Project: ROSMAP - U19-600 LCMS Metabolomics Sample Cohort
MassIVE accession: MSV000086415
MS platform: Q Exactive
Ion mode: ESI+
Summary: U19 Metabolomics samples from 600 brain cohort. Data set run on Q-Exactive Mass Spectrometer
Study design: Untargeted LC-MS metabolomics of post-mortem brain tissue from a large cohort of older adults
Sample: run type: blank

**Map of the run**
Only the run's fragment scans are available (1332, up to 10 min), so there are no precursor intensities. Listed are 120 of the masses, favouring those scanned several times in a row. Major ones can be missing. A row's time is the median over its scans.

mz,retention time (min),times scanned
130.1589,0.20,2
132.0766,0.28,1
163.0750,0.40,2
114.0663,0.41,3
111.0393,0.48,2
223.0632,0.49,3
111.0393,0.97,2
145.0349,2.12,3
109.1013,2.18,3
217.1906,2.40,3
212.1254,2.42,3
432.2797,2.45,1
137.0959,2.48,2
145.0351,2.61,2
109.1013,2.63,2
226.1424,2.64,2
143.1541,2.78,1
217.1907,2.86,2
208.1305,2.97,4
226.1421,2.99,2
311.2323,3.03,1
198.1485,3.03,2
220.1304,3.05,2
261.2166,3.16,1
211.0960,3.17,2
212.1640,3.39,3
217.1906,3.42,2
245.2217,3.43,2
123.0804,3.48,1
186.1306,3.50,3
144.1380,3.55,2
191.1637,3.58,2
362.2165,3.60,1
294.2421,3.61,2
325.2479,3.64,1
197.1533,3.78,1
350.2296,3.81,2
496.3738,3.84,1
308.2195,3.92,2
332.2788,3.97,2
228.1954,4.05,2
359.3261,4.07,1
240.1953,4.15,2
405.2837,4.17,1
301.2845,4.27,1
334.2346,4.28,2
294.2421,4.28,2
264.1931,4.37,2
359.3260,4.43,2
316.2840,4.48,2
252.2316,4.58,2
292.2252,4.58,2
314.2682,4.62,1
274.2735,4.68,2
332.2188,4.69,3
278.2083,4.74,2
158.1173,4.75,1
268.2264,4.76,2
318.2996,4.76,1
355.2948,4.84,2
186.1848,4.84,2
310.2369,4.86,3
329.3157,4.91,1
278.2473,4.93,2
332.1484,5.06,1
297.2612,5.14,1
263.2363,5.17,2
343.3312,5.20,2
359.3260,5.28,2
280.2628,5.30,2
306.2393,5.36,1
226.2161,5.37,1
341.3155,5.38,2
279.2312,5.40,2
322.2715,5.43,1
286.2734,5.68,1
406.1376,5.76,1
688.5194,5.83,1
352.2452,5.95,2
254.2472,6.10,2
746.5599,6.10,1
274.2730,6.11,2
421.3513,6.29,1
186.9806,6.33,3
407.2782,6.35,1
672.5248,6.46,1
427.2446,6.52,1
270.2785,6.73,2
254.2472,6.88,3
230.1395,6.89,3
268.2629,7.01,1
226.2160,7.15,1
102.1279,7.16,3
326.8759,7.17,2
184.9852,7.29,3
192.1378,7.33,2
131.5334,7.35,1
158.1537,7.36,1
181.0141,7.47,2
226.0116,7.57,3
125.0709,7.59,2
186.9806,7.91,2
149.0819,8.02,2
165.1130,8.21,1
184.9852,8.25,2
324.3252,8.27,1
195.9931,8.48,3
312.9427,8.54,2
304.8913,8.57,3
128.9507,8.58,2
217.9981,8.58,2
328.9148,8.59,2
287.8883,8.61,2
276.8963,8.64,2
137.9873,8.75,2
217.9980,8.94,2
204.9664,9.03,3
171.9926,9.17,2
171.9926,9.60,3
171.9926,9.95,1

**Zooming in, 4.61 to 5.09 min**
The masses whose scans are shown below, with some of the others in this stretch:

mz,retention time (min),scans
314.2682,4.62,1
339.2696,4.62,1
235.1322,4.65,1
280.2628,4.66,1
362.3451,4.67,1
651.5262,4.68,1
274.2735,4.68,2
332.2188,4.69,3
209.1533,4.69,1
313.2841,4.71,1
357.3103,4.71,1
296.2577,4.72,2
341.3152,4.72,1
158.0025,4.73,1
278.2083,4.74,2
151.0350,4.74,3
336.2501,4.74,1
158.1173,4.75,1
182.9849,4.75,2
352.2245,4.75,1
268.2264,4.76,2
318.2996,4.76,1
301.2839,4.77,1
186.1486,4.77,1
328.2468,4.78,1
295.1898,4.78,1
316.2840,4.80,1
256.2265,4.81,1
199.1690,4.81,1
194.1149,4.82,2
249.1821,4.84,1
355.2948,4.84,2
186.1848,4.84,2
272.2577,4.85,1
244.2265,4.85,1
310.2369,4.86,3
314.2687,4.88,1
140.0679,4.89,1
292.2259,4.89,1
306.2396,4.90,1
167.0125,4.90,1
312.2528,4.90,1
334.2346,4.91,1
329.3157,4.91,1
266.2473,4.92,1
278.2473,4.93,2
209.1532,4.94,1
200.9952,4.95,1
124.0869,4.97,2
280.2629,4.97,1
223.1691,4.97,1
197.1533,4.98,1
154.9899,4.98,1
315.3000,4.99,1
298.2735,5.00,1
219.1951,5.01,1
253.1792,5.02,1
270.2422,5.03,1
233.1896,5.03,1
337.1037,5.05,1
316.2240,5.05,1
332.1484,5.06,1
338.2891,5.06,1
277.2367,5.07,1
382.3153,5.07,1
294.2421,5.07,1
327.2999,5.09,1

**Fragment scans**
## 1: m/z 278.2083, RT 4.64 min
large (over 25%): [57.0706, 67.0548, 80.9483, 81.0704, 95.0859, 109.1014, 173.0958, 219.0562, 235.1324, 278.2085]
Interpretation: Ion formula C15H29NNaO2+; adduct and structure open. This ion alone may not settle the call. Confidence 0.96.

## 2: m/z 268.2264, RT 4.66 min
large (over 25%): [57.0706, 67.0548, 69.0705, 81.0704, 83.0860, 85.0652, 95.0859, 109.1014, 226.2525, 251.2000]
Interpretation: Ion formula C16H30NO2+; adduct and structure open. Confidence 0.98.

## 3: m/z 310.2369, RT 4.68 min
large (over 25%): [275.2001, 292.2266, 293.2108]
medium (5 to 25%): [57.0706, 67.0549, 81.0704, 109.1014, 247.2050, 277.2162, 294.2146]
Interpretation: Ion formula C18H32NO3+; adduct and structure open. Confidence 1.00.

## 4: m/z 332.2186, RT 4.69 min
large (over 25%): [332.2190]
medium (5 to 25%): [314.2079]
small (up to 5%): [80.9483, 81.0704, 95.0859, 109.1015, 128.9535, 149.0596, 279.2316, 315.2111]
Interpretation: Best ion formula, uncertain: C18H31NNaO3+. This scan alone may not settle the call. Confidence 0.81.

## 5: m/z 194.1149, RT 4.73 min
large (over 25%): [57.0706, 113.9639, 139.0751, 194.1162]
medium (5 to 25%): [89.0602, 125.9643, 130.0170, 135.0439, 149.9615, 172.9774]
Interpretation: Reads as inorganic or metal-containing ion. This scan alone may not settle the call. Confidence 0.78.

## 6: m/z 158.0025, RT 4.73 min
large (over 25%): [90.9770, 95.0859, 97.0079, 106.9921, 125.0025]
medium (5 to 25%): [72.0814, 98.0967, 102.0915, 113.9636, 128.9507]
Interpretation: No confident match or formula.

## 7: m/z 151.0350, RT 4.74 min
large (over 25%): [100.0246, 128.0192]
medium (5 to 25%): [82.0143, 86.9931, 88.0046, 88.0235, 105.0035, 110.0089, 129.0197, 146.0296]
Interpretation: Probably not a sample metabolite as such: magnesium adduct ion, MgC5H7N2O2+. Confidence 0.79.

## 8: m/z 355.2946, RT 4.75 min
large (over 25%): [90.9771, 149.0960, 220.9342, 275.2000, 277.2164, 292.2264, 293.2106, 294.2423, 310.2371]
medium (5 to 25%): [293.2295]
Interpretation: Mass differences fit C2H7N to 310.2371. Best ion formula, uncertain: C20H39N2O3+. This ion alone may not settle the call.

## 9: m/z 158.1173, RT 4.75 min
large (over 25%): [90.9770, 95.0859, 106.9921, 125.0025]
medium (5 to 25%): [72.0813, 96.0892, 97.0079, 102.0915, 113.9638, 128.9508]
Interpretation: Likely formula C8H12O2 ([M+NH4]+, ion C8H16NO2+). Some main peaks are unassigned, so the spectrum may be mixed.

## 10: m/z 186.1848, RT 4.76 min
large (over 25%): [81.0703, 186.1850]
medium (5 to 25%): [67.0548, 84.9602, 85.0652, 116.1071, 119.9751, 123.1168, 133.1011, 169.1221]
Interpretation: Likely formula C11H23NO ([M+H]+, ion C11H24NO+). Confidence 0.81.

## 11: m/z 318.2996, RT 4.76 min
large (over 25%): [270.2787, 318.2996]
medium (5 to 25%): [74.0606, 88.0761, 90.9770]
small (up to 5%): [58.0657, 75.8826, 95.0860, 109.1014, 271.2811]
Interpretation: Ion formula C18H40NO3+; adduct and structure open. Confidence 0.94.

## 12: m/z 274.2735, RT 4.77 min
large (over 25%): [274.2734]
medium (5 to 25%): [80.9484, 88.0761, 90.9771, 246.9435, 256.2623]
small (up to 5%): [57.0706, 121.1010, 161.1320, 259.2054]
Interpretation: Ion formula C16H36NO2+; adduct and structure open.

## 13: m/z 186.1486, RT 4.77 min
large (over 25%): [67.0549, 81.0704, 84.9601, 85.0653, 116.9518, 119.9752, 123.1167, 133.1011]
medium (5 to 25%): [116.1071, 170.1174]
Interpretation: Ion formula C10H20NO2+; adduct and structure open. Confidence 1.00.

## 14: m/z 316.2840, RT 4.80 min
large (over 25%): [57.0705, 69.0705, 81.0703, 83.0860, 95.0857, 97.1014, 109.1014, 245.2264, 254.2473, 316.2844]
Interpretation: Ion formula C18H38NO3+; adduct and structure open. Confidence 1.00.

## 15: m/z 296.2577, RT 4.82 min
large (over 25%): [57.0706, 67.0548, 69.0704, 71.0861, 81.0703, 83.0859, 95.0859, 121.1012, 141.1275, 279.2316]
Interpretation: Ion formula C18H34NO2+; adduct and structure open. Confidence 1.00.

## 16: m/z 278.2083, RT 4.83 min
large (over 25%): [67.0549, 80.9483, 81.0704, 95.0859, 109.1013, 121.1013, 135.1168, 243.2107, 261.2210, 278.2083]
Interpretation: Ion formula C15H29NNaO2+; adduct and structure open. This ion alone may not settle the call. Confidence 0.98.

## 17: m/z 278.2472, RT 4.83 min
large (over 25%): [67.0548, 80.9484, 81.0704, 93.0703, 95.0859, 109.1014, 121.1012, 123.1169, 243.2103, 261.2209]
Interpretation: Ion formula C18H32NO+; adduct and structure open. Confidence 0.96.

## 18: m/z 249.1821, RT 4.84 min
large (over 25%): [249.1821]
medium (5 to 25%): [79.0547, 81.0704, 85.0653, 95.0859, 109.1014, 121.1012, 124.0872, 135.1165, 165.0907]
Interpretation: Likely formula C14H26O2 ([M+Na]+, ion C14H26NaO2+). This ion alone may not settle the call. Confidence 0.89.

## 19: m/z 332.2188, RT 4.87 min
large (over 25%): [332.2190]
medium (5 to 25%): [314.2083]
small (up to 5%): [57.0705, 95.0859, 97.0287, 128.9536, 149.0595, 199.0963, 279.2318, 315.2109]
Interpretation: Mass differences fit H2O to 314.2083. Best ion formula, uncertain: C18H31NNaO3+. Confidence 0.65.

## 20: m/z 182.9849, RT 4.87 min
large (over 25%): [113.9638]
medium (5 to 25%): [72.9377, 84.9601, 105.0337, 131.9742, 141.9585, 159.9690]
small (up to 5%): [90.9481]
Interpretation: Reads as inorganic or metal-containing ion. Confidence 0.80.

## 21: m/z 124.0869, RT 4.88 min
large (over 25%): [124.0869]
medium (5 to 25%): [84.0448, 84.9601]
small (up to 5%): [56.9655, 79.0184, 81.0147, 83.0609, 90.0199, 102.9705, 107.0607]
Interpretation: Best ion formula, uncertain: C6H10N3+. This scan alone may not settle the call.

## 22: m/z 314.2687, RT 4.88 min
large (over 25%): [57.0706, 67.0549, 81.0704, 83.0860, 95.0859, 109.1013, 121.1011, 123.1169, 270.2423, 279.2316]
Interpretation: Ion formula C18H36NO3+; adduct and structure open. Confidence 1.00.

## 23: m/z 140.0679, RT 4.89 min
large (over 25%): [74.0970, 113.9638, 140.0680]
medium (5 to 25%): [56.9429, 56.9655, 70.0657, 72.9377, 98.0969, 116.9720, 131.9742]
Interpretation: Fragments with one fitting formula: 70.0657 C4H8N+.

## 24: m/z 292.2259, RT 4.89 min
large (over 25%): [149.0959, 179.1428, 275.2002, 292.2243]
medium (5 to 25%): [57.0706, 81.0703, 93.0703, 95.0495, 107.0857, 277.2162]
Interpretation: Mass differences fit NH3 to 275.2002. Fragments with one fitting formula: 149.0959 C10H13O+, 107.0857 C8H11+, 95.0495 C6H7O+, 93.0703 C7H9+, 81.0703 C6H9+. Formula candidates: C18H30NO2+, score 0.84.

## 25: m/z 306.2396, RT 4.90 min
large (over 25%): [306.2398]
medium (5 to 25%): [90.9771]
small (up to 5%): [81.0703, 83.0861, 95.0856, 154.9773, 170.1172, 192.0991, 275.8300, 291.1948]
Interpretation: Best ion formula, uncertain: C17H33NNaO2+. This ion alone may not settle the call.

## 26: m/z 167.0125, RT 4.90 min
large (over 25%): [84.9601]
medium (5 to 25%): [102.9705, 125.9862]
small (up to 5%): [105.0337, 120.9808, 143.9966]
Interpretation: Reads as inorganic or metal-containing ion. Confidence 0.80.

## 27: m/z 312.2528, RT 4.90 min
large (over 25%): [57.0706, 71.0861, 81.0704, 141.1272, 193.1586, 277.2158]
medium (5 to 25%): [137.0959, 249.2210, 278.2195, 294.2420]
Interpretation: Ion formula C18H34NO3+; adduct and structure open. Confidence 1.00.
Ranked candidates for C18H30O3 [M+NH4]+: 6-(5-octylfuran-2-yl)hexanoic acid, CCCCCCCCc1ccc(CCCCCC(=O)O)o1 0.12; something else 0.88

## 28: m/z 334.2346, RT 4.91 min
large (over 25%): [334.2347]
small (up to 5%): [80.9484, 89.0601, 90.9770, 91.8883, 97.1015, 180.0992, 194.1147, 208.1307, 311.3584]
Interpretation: Ion formula C18H33NNaO3+; adduct and structure open. This ion alone may not settle the call.

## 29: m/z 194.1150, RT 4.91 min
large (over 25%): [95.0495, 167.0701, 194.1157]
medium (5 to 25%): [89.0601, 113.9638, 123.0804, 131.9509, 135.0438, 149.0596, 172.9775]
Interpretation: Reads as inorganic or metal-containing ion. This scan alone may not settle the call. Confidence 0.78.

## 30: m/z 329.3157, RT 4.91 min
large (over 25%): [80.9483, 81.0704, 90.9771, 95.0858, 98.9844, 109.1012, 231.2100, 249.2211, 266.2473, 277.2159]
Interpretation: Ion formula C19H41N2O2+; adduct and structure open. Confidence 0.91. Class: Fatty Acyls. This scan alone may not settle the call.

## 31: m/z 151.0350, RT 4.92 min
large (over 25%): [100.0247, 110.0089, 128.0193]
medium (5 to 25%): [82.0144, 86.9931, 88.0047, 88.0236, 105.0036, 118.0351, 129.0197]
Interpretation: Probably not a sample metabolite as such: magnesium adduct ion, MgC5H7N2O2+. Confidence 0.79.

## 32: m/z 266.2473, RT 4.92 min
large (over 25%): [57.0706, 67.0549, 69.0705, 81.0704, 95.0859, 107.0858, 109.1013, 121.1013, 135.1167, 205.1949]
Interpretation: Ion formula C17H32NO+; adduct and structure open. This scan alone may not settle the call. Confidence 0.97.

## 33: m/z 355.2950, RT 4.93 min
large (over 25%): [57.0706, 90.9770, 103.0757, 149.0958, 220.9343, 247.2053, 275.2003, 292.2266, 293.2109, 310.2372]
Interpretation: Mass differences fit C2H7N to 310.2372. Best ion formula, uncertain: C20H39N2O3+. This ion alone may not settle the call. Confidence 0.60.

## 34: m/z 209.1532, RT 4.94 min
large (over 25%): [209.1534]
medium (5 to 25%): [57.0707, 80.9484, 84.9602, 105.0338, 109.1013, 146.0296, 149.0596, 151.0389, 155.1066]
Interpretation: Ion formula C13H21O2+; adduct and structure open. This scan alone may not settle the call.

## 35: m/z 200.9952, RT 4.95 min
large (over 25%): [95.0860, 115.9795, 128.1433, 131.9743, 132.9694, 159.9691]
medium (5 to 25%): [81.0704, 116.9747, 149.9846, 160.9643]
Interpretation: Reads as inorganic or metal-containing ion. Confidence 0.80.

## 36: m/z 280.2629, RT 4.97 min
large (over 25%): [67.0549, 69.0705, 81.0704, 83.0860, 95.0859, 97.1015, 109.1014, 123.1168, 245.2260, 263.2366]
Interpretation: Mass differences fit NH3 to 263.2366, H2O + NH3 to 245.2260. A weak lead: FA 18:2 amide, C18H33NO, [M+H]+. Confidence 0.66.

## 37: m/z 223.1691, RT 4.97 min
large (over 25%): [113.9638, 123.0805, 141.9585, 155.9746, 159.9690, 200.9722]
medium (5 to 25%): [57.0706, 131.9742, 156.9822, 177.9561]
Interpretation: Likely formula C14H22O2 ([M+H]+, ion C14H23O2+). Some main peaks are unassigned, so the spectrum may be mixed.

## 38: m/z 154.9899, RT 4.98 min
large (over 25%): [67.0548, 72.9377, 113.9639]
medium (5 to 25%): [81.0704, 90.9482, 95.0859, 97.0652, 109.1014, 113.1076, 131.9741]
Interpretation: Probably not a sample metabolite as such: iron adduct ion, FeC4H7N2O+. Confidence 0.94.

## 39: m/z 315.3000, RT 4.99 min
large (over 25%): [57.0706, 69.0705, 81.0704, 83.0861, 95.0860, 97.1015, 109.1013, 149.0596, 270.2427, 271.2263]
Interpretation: Mass differences fit C2H7N to 270.2427. Best ion formula, uncertain: C18H39N2O2+. The call may need more than this one scan. Confidence 0.71.

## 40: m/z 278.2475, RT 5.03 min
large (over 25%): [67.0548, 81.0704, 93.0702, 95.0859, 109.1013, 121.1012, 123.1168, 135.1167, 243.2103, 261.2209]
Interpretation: Mass differences fit NH3 to 261.2209, H2O + NH3 to 243.2103. Likely the lipid FA 18:3 amide (C18H31NO, [M+H]+). Confidence 0.72.

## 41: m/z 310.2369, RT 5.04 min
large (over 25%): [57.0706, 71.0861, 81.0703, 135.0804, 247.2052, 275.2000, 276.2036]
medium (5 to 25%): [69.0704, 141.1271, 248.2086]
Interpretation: Ion formula C18H32NO3+; adduct and structure open. Confidence 0.99.

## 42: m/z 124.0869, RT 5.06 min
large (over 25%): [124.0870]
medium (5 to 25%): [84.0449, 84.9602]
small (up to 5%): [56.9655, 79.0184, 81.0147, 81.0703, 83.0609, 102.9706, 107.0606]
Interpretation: Best ion formula, uncertain: C6H10N3+. This scan alone may not settle the call.

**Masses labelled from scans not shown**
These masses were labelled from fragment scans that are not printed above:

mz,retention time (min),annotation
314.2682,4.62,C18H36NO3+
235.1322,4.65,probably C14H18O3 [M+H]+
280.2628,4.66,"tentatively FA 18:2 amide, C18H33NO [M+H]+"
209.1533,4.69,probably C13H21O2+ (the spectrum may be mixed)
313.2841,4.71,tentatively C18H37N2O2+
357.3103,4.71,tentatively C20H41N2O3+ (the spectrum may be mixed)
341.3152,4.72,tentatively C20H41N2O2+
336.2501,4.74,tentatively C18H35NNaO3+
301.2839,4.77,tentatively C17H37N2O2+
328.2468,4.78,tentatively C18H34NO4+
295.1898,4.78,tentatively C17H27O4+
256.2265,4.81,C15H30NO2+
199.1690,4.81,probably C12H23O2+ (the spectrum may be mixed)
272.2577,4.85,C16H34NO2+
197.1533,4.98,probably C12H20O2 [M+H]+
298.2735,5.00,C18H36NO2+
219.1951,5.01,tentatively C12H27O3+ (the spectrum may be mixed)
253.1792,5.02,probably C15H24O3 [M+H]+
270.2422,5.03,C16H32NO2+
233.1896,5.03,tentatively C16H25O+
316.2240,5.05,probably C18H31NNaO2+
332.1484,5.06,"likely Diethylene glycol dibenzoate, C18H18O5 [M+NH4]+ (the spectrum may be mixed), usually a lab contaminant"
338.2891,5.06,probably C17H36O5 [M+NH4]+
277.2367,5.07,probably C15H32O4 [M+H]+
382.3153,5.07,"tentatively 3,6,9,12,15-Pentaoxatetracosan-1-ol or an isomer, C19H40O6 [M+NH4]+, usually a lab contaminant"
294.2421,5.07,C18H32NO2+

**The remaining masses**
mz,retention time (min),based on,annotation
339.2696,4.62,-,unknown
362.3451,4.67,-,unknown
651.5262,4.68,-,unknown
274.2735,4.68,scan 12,probably C16H36NO2+
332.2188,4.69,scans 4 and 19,tentatively C18H31NNaO3+
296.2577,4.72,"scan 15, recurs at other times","C18H34NO2+ (perhaps background, or a peak's tail)"
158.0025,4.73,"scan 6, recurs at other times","unknown (perhaps background, or a peak's tail)"
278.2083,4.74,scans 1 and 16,probably C15H29NNaO2+
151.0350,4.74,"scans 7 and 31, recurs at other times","probably a magnesium adduct ion (perhaps background, or a peak's tail)"
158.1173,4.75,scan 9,probably C8H12O2 [M+NH4]+ (the spectrum may be mixed)
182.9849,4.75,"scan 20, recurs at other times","probably an inorganic or metal-containing ion (perhaps background, or a peak's tail)"
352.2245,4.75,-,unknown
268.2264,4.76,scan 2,C16H30NO2+
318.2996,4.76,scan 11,C18H40NO3+
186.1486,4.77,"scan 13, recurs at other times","C10H20NO2+ (perhaps background, or a peak's tail)"
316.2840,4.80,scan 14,C18H38NO3+
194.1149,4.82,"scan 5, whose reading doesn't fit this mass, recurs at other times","unknown (perhaps background, or a peak's tail)"
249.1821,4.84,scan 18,probably C14H26O2 [M+Na]+
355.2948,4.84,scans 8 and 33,tentatively C20H39N2O3+
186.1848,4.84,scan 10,probably C11H23NO [M+H]+
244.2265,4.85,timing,probably [M+NH4]+ of the molecule that gives 249.1821 (C14H26O2)
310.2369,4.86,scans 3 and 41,C18H32NO3+
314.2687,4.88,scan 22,C18H36NO3+
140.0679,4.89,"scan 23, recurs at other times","unknown (perhaps background, or a peak's tail)"
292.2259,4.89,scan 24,unknown
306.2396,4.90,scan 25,tentatively C17H33NNaO2+
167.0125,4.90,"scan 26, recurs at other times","probably an inorganic or metal-containing ion (perhaps background, or a peak's tail)"
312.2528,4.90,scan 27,C18H34NO3+
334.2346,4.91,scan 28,probably C18H33NNaO3+
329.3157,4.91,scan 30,probably C19H41N2O2+
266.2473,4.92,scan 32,probably C17H32NO+
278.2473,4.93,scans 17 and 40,"likely FA 18:3 amide, C18H31NO [M+H]+"
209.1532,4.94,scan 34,probably C13H21O2+
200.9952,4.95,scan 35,probably an inorganic or metal-containing ion
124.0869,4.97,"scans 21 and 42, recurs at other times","tentatively C6H10N3+ (perhaps background, or a peak's tail)"
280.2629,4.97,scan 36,"tentatively FA 18:2 amide, C18H33NO [M+H]+"
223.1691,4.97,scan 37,probably C14H22O2 [M+H]+ (the spectrum may be mixed)
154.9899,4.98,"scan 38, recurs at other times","probably an iron adduct ion (perhaps background, or a peak's tail)"
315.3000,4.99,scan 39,tentatively C18H39N2O2+
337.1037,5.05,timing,"probably [M+Na]+ of the molecule that gives 332.1484 (likely Diethylene glycol dibenzoate), usually a lab contaminant"
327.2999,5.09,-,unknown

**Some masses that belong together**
- At 4.84 min, 2 masses probably come from one molecule, C14H26O2: 249.1821 [M+Na]+ and 244.2265 [M+NH4]+.
- At 5.06 min, 2 masses probably come from one molecule, likely Diethylene glycol dibenzoate (C18H18O5), usually a lab contaminant: 332.1484 [M+NH4]+ and 337.1037 [M+Na]+.